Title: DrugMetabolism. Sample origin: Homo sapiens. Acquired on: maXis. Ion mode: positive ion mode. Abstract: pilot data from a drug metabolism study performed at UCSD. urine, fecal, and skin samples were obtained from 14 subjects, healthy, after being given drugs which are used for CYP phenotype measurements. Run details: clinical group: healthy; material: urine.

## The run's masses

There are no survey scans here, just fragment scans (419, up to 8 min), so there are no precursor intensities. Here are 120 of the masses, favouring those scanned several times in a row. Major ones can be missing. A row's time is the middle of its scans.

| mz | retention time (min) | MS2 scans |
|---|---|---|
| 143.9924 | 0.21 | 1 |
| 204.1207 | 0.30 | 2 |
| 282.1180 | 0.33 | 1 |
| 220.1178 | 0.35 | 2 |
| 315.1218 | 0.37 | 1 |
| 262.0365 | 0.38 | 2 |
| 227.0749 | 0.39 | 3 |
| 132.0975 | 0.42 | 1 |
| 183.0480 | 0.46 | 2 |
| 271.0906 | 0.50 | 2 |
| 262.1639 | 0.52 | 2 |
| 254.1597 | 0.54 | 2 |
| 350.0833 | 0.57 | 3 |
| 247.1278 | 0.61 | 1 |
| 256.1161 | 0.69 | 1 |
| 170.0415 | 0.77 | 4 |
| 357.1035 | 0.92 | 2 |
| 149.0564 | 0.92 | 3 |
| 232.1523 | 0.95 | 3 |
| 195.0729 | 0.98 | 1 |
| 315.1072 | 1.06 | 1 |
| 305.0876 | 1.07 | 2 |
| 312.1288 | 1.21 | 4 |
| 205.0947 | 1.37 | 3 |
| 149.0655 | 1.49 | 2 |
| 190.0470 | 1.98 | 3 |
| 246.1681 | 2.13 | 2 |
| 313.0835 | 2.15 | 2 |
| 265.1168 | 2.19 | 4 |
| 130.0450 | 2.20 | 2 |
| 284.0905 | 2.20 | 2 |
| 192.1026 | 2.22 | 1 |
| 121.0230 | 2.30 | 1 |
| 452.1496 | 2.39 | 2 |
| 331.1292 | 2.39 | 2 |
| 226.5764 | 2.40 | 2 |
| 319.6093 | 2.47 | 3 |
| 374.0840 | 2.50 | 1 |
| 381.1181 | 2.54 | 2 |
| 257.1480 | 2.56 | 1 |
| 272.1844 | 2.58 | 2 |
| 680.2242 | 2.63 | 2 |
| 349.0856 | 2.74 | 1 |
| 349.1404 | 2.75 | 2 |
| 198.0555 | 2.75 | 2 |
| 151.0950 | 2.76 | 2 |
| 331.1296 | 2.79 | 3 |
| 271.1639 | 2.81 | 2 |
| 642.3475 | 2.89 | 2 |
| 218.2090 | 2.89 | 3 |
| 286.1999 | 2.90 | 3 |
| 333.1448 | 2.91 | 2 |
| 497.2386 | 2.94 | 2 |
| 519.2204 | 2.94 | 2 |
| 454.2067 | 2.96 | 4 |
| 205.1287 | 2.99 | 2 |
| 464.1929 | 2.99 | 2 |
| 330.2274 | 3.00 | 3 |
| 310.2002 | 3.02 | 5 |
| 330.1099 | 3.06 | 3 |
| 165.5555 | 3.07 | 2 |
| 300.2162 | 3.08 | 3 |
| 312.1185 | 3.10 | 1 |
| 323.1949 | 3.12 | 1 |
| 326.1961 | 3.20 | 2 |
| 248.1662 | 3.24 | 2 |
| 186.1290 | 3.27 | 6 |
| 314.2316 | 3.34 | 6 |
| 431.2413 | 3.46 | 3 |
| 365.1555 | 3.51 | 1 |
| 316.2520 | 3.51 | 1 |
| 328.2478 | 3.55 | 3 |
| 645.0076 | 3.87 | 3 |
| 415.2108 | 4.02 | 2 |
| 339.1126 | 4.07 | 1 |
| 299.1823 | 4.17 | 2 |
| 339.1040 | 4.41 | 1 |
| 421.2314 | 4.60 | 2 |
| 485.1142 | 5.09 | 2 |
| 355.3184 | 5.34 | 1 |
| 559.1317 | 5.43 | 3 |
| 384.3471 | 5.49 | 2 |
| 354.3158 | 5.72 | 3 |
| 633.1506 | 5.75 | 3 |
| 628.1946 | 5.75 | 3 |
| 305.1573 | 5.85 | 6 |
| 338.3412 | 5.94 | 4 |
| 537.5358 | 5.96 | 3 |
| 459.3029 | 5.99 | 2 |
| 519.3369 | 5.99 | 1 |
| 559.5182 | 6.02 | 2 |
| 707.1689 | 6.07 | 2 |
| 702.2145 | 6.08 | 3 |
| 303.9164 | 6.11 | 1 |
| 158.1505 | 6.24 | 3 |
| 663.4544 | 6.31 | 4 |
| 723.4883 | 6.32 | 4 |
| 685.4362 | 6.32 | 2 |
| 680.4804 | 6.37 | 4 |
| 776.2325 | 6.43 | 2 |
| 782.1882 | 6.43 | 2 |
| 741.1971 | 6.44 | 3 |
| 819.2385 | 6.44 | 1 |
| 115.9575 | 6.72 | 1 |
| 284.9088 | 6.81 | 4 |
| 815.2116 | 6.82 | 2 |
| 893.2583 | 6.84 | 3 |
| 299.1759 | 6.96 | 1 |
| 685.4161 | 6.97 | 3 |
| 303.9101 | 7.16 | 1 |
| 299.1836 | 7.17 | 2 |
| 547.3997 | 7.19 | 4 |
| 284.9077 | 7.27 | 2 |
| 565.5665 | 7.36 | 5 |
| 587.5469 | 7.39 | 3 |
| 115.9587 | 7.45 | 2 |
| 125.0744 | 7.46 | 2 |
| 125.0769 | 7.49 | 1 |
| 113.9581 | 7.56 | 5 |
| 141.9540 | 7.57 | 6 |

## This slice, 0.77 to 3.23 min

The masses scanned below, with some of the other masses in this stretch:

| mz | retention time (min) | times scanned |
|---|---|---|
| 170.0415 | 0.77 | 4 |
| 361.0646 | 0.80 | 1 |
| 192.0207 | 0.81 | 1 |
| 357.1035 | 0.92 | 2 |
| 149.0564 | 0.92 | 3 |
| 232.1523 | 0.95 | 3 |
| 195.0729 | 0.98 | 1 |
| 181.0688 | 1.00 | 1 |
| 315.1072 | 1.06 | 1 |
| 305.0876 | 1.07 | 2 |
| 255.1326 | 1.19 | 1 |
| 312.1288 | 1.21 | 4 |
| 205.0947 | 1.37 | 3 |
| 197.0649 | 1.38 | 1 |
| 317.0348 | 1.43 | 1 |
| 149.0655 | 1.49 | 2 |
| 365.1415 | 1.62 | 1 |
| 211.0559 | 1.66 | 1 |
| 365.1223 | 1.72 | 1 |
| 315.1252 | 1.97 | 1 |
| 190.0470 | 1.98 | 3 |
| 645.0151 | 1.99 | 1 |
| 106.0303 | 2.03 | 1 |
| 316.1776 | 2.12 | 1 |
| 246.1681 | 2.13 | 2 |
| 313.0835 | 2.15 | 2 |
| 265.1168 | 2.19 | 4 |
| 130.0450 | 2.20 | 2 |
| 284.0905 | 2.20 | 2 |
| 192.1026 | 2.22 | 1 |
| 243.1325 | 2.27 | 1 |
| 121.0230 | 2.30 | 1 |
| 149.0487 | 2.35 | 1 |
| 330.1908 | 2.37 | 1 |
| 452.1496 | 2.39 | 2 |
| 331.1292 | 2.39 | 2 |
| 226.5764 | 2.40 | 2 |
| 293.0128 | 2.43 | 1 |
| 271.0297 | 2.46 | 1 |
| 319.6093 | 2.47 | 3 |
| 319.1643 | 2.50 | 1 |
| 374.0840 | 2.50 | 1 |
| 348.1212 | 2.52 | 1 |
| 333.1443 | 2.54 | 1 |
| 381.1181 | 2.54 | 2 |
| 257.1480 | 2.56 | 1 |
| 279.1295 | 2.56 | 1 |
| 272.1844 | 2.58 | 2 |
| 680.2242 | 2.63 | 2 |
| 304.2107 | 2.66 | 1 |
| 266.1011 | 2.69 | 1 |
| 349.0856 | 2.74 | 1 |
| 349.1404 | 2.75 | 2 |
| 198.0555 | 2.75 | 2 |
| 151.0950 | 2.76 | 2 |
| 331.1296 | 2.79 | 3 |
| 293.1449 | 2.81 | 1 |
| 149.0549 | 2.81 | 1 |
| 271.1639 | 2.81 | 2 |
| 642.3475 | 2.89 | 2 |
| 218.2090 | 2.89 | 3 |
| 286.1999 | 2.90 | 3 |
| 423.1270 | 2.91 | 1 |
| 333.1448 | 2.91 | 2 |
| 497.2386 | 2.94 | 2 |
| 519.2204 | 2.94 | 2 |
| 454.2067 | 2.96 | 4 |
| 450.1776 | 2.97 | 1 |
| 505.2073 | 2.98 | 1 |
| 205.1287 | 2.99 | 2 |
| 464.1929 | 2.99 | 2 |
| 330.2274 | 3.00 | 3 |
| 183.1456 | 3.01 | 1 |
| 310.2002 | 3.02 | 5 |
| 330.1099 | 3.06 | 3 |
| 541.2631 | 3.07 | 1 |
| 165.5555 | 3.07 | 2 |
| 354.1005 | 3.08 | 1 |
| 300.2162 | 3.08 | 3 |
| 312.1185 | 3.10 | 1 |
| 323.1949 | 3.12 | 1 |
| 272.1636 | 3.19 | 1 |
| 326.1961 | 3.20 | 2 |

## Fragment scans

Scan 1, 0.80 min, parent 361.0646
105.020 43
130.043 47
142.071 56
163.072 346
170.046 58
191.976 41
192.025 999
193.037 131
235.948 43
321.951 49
[2M+Na]+ of C7H7NO4, probably N-(2-furoyl)glycine, O=C(O)CNC(=O)c1ccco1. This ion alone may not settle the call. Confidence 0.82.
Fragment ions:
  193.037 = C10H6N2NaO+
  192.025 = C7H7NNaO4+
  170.046 = C7H8NO4+

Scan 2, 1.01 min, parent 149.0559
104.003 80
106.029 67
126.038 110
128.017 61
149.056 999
Ion formula probably C7H10NaO2+. A better scan would help confirm this.

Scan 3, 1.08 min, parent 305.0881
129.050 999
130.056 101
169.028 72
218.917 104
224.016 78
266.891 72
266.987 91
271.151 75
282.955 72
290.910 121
Ion formula C12H17O9+; adduct and structure open. A better scan would help confirm this. Some main peaks are unassigned, so the spectrum may be mixed.

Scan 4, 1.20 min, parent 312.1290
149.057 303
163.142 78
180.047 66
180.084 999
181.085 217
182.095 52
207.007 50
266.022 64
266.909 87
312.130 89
Tentatively N2,N2-Dimethylguanosine, CN(C)c1nc2c(ncn2C2OC(CO)C(O)C2O)c(=O)[nH]1 or a related isomer (C12H17N5O5, [M+H]+). Confidence 0.54.
Structure candidates for C12H17N5O5 [M+H]+, most likely first:
  0.47 N2,N2-Dimethylguanosine, CN(C)c1nc2c(ncn2C2OC(CO)C(O)C2O)c(=O)[nH]1
  0.53 none of these

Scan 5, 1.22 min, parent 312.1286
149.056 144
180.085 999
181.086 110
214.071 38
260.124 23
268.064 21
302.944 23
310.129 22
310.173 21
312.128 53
Tentatively N2,N2-Dimethylguanosine, CN(C)c1nc2c(ncn2C2OC(CO)C(O)C2O)c(=O)[nH]1 or a related isomer (C12H17N5O5, [M+H]+). Confidence 0.55.
Structure candidates for C12H17N5O5 [M+H]+, most likely first:
  0.48 N2,N2-Dimethylguanosine, CN(C)c1nc2c(ncn2C2OC(CO)C(O)C2O)c(=O)[nH]1
  0.52 none of these
Fragment ions:
  312.128 = precursor
  180.085 = C6H14NO5+
  149.056 = C4H9N2O4+

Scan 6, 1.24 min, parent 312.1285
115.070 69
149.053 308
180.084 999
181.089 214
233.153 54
Tentatively N2,N2-Dimethylguanosine, CN(C)c1nc2c(ncn2C2OC(CO)C(O)C2O)c(=O)[nH]1 or a related isomer (C12H17N5O5, [M+H]+). Confidence 0.56.
Structure candidates for C12H17N5O5 [M+H]+, most likely first:
  0.48 N2,N2-Dimethylguanosine, CN(C)c1nc2c(ncn2C2OC(CO)C(O)C2O)c(=O)[nH]1
  0.52 none of these

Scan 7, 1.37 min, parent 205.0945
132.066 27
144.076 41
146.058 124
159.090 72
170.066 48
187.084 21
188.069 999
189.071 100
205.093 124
[M+H]+ of C11H12N2O2, probably Tryptophan, NC(Cc1c[nH]c2ccccc12)C(=O)O. Confidence 0.78.
Structure candidates for C11H12N2O2 [M+H]+, most likely first:
  0.78 Tryptophan, NC(Cc1c[nH]c2ccccc12)C(=O)O
  0.22 none of these
Fragment ions:
  188.069 = C11H10NO2+
  159.090 = C10H11N2+ tryptophan immonium

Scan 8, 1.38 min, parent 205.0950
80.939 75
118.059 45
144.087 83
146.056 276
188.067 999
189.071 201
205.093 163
Ion formula C11H13N2O2+; adduct and structure open. A better scan would help confirm this.

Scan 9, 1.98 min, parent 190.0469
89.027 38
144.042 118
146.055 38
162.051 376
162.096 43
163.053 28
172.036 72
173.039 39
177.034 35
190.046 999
Losses from the precursor: H2O to 172.036, CO to 162.051, CH2O2 to 144.042. Candidate ion formulas, none certain: C8H9NNaO3+, score 0.15. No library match.

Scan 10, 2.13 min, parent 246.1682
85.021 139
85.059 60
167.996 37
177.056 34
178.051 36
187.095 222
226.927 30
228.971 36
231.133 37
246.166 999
Ion formula C12H24NO4+; adduct and structure open. A better scan would help confirm this.

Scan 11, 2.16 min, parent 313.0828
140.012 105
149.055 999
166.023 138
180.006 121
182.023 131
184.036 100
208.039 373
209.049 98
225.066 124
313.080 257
Tentatively Acetaminophen mercapturate, CC(=O)Nc1ccc(O)c(SCC(NC(C)=O)C(=O)O)c1 (C13H16N2O5S, [M+H]+). A better scan would help confirm this. Confidence 0.65.
Structure candidates for C13H16N2O5S [M+H]+, most likely first:
  0.65 Acetaminophen mercapturate, CC(=O)Nc1ccc(O)c(SCC(NC(C)=O)C(=O)O)c1
  0.35 none of these
Fragment ions:
  313.080 = precursor
  209.049 = C7H13O5S+
  149.055 = C4H9N2O4+

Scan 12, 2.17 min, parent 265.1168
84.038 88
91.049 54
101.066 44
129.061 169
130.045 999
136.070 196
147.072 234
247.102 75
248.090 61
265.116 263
C13H16N2O4, seen as [M+H]+; assigned to Phenylacetylglutamine, NC(=O)CCC(NC(=O)Cc1ccccc1)C(=O)O. Some main peaks are unassigned, so the spectrum may be mixed.

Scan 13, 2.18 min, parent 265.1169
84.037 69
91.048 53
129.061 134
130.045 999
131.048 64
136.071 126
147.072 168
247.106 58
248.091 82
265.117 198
C13H16N2O4, seen as [M+H]+; assigned to Phenylacetylglutamine, NC(=O)CCC(NC(=O)Cc1ccccc1)C(=O)O. Some main peaks are unassigned, so the spectrum may be mixed.

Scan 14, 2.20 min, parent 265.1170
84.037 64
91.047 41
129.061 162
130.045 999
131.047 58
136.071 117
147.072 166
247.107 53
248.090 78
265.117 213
C13H16N2O4, seen as [M+H]+; assigned to Phenylacetylglutamine, NC(=O)CCC(NC(=O)Cc1ccccc1)C(=O)O. Some main peaks are unassigned, so the spectrum may be mixed.

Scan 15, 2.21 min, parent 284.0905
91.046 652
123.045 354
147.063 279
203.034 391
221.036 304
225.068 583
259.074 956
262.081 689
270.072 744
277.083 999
Formula: undetermined. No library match.

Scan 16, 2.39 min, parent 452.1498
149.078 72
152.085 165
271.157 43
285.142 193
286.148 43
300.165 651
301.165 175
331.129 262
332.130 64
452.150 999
Candidate ion formulas, none certain: C20H26N3O7S+, score 0.08. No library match.

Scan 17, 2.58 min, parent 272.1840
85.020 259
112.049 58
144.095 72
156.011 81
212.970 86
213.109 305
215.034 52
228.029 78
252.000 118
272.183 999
Ion formula C14H26NO4+; adduct and structure open. A better scan would help confirm this.

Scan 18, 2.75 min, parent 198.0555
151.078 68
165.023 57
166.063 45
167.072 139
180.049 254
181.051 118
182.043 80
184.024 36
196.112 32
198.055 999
Likely calcium adduct ion: CaC8H14O3+. Confidence 0.66.

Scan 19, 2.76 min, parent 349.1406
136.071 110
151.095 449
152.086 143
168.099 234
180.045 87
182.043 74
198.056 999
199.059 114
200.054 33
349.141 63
Ion formula probably C20H22NaO4+. This ion alone may not settle the call. Some main peaks are unassigned, so the spectrum may be mixed.

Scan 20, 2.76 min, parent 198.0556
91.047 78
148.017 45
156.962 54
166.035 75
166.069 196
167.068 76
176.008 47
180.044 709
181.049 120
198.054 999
Ion formula probably C12H8NO2+. Confidence 0.55.

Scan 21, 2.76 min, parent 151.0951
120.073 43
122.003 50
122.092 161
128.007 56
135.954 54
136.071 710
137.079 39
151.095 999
Ion formula probably C6H15O4+. A better scan would help confirm this. Confidence 0.71.
Structure candidates for C6H14O4 [M+H]+, most likely first:
  0.09 Triethylene glycol, OCCOCCOCCO
  0.03 4-(hydroxymethyl)pentane-1,2,5-triol, OCC(O)CC(CO)CO
  0.88 none of these
Fragment ions:
  151.095 = precursor
  137.079 = C5H13O4+

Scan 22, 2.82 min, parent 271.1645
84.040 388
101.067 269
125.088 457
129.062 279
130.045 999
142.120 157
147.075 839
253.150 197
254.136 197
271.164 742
Ion formula C13H23N2O4+; adduct and structure open. A better scan would help confirm this.

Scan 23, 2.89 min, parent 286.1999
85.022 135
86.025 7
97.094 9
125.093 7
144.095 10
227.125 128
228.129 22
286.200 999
Ion formula C15H28NO4+; adduct and structure open. A better scan would help confirm this.

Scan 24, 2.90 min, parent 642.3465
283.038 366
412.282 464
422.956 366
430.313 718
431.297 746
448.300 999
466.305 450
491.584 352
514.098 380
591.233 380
Ion formula C32H52NO12+; adduct and structure open. A better scan would help confirm this. Some main peaks are unassigned, so the spectrum may be mixed.

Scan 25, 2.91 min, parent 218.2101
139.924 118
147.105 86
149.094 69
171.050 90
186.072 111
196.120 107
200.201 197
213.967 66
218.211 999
Ion formula C12H28NO2+; adduct and structure open. A better scan would help confirm this.

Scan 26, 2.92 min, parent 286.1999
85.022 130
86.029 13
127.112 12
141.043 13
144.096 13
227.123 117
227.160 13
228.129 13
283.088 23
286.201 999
Ion formula C15H28NO4+; adduct and structure open. A better scan would help confirm this.

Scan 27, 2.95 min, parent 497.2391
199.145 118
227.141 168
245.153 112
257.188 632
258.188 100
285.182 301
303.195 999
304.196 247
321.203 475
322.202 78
Ion C25H37O10+, likely [M+H]+ of C25H36O10; structure open. Confidence 0.87.
Structure candidates for C25H36O10 [M+H]+, most likely first:
  0.12 Atractyligenin 2-glucuronide, C=C1C2CCC3C4(C)CC(OC5OC(C(=O)O)C(O)C(O)C5O)CC(C(=O)O)C4CCC3(C2)C1O
  0.88 none of these
Fragment ions:
  321.203 = C19H29O4+
  303.195 = C19H27O3+
  285.182 = C19H25O2+
  257.188 = C18H25O+
  245.153 = C16H21O2+
  227.141 = C16H19O+

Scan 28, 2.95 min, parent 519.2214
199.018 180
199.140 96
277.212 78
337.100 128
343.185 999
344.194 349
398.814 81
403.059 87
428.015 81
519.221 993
Appears at about the same time as scan 27, and together they fit one molecule, C25H36O10, as [M+H]+ there and [M+Na]+ here. The ion is then C25H36NaO10+.
Fragment ions:
  519.221 = precursor
  343.185 = C19H28NaO4+
  277.212 = C16H30NaO2+

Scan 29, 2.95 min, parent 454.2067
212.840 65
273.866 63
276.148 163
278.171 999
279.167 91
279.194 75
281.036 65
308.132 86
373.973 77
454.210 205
Ion formula C22H32NO9+; adduct and structure open. A better scan would help confirm this. Confidence 0.94.
Fragment ions:
  454.210 = precursor
  308.132 = C12H22NO8+
  279.194 = C17H27O3+

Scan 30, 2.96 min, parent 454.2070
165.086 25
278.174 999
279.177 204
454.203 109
Ion C22H32NO9+, likely [M+H]+ of C22H31NO9; structure open. A better scan would help confirm this. Confidence 0.89.
Structure candidates for C22H31NO9 [M+H]+, most likely first:
  0.07 O=C(O)C1OC(Oc2cc(CCCCC(=O)N3CCCCC3)ccc2O)C(O)C(O)C1O (in silico)
  0.07 O=C(O)C1OC(Oc2ccc(CCCCC(=O)N3CCCCC3)cc2O)C(O)C(O)C1O (in silico)
  0.86 none of these
Fragment ions:
  454.203 = precursor
  278.174 = C16H24NO3+

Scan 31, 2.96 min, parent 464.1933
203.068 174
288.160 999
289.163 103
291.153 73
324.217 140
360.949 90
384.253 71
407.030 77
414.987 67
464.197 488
Ion C23H30NO9+, likely [M+H]+ of C23H29NO9; structure open. Confidence 0.87. Class: Organooxygen compounds. A better scan would help confirm this.
Structure candidates for C23H29NO9 [M+H]+, most likely first:
  0.16 COc1cc(C=CC=CC(=O)N2CCCCC2)ccc1OC1OC(C(=O)O)C(O)C(O)C1O (in silico)
  0.84 none of these
Fragment ions:
  288.160 = C17H22NO3+
  203.068 = C12H11O3+

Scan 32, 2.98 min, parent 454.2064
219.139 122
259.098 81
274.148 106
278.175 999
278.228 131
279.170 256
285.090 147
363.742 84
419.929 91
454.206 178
Ion C22H32NO9+, likely [M+H]+ of C22H31NO9; structure open. A better scan would help confirm this. Confidence 0.88.
Structure candidates for C22H31NO9 [M+H]+, most likely first:
  0.07 O=C(O)C1OC(Oc2cc(CCCCC(=O)N3CCCCC3)ccc2O)C(O)C(O)C1O (in silico)
  0.07 O=C(O)C1OC(Oc2ccc(CCCCC(=O)N3CCCCC3)cc2O)C(O)C(O)C1O (in silico)
  0.86 none of these
Fragment ions:
  454.206 = precursor
  278.175 = C16H24NO3+
  219.139 = C14H19O2+

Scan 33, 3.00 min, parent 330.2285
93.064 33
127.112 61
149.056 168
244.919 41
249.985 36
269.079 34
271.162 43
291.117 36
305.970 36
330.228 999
Ion formula C17H32NO5+; adduct and structure open. A better scan would help confirm this.

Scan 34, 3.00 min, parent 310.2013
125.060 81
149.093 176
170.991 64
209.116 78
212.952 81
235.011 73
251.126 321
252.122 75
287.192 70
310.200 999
Ion formula probably C17H28NO4+.

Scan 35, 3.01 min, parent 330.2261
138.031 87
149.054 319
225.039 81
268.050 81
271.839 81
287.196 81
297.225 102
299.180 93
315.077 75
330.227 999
Ion formula probably C17H32NO5+. A better scan would help confirm this.

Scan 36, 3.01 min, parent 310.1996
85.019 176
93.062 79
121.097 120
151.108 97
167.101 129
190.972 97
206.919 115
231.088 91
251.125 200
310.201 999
Ion formula probably C17H28NO4+. A better scan would help confirm this.

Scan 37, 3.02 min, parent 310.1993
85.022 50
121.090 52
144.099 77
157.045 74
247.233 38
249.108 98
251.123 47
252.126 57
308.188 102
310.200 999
Ion formula C17H28NO4+; adduct and structure open. A better scan would help confirm this.

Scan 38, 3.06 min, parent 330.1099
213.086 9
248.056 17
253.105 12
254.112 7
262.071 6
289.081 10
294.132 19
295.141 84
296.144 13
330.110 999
Ion formula probably C16H17ClN5O+. Confidence 0.63.
Fragment ions:
  330.110 = precursor
  294.132 = C16H16N5O+
  289.081 = C14H14ClN4O+
  262.071 = C13H13ClN3O+
  253.105 = C14H13N4O+
  248.056 = C12H11ClN3O+

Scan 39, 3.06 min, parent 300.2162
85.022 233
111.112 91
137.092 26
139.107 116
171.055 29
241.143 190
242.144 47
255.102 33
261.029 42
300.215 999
Ion formula C16H30NO4+; adduct and structure open.

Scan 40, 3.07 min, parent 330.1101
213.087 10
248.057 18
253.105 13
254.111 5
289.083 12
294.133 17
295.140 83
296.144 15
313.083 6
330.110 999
Ion formula probably C16H17ClN5O+. Confidence 0.63.
Fragment ions:
  330.110 = precursor
  313.083 = C16H14ClN4O+
  294.133 = C16H16N5O+
  289.083 = C14H14ClN4O+
  253.105 = C14H13N4O+
  248.057 = C12H11ClN3O+

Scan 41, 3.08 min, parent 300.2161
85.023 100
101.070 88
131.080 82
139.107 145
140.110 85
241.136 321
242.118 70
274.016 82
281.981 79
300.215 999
Ion formula probably C16H30NO4+. A better scan would help confirm this.

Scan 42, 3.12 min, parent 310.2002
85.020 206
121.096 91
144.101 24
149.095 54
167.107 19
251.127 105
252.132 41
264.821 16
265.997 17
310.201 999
Ion formula C17H28NO4+; adduct and structure open.

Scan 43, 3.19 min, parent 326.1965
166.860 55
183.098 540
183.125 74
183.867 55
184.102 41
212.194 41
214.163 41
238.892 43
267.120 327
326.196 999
Ion formula probably C17H28NO5+. A better scan would help confirm this.

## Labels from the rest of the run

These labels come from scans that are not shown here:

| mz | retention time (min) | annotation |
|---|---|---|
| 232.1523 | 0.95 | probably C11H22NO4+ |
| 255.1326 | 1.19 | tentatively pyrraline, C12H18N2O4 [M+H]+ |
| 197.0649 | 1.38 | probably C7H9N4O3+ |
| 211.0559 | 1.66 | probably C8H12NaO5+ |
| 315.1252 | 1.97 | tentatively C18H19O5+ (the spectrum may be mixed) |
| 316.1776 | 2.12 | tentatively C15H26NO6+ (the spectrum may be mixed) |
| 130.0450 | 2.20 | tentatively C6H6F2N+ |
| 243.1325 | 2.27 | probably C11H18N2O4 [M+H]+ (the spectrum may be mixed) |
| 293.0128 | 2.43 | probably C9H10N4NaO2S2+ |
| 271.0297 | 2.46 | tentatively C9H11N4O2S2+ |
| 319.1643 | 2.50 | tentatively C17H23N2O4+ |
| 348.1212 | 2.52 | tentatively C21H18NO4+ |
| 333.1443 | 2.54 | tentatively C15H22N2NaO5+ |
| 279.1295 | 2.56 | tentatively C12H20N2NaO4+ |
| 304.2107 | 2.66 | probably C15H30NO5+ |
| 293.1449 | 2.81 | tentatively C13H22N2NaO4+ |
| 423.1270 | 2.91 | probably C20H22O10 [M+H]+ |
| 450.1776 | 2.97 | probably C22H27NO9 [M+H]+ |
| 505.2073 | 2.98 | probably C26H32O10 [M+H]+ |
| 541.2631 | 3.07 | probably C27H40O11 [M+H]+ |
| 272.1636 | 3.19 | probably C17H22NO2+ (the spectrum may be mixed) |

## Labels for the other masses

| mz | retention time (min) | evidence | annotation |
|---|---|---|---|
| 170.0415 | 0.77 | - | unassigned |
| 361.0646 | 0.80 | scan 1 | likely N-(2-furoyl)glycine, C7H7NO4 [2M+Na]+ |
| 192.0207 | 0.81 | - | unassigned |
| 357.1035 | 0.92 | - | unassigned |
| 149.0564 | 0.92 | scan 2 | tentatively C7H10NaO2+ |
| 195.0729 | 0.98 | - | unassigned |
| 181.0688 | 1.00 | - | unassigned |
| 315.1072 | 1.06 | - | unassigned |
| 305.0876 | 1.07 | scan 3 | probably C12H17O9+ (the spectrum may be mixed) |
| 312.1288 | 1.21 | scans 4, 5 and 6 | tentatively N2,N2-Dimethylguanosine or an isomer, C12H17N5O5 [M+H]+ |
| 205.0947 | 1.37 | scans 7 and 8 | likely Tryptophan, C11H12N2O2 [M+H]+ |
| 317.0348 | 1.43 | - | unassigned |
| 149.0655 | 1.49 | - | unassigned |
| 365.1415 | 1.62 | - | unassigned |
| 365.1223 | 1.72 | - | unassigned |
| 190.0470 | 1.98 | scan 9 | unassigned |
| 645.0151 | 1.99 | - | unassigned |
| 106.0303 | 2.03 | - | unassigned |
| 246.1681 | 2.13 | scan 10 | probably C12H24NO4+ |
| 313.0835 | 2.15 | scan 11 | tentatively Acetaminophen mercapturate, C13H16N2O5S [M+H]+ |
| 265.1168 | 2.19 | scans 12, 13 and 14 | likely Phenylacetylglutamine, C13H16N2O4 [M+H]+ (the spectrum may be mixed) |
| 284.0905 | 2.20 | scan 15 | unassigned |
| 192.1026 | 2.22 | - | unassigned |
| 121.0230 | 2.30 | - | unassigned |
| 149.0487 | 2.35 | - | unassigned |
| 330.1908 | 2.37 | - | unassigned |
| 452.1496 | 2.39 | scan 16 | unassigned |
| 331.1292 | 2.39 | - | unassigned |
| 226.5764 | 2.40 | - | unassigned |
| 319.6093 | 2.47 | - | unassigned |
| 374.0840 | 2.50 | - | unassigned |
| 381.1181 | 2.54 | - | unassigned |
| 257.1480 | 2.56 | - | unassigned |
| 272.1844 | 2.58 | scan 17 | probably C14H26NO4+ |
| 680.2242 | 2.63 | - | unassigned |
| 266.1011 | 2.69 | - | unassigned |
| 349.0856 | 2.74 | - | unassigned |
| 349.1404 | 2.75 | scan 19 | tentatively C20H22NaO4+ (the spectrum may be mixed) |
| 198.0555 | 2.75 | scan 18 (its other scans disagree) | probably a calcium adduct ion |
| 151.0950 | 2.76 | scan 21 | tentatively C6H15O4+ |
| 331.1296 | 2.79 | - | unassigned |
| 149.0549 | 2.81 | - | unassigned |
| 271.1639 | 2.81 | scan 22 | probably C13H23N2O4+ |
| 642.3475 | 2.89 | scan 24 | probably C32H52NO12+ (the spectrum may be mixed) |
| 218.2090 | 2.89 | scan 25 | probably C12H28NO2+ |
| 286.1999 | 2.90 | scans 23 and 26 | probably C15H28NO4+ |
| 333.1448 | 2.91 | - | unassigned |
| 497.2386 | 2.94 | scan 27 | probably C25H36O10 [M+H]+ |
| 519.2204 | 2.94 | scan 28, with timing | probably [M+Na]+ of the molecule that gives 497.2386 (C25H36O10) |
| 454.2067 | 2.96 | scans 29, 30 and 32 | probably C22H31NO9 [M+H]+ |
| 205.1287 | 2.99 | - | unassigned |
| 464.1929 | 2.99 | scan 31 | probably C23H29NO9 [M+H]+ |
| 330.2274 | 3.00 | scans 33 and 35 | probably C17H32NO5+ |
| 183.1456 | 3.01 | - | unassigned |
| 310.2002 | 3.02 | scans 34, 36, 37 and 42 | tentatively C17H28NO4+ |
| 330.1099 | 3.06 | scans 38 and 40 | tentatively C16H17ClN5O+ |
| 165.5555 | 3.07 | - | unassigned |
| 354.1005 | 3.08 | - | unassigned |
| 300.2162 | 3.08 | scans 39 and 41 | probably C16H30NO4+ |
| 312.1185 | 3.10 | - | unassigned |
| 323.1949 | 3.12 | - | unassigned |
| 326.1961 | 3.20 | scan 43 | tentatively C17H28NO5+ |

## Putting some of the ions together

- At 2.94 min, 2 masses probably come from one molecule, C25H36O10: 497.2386 [M+H]+ and 519.2204 [M+Na]+.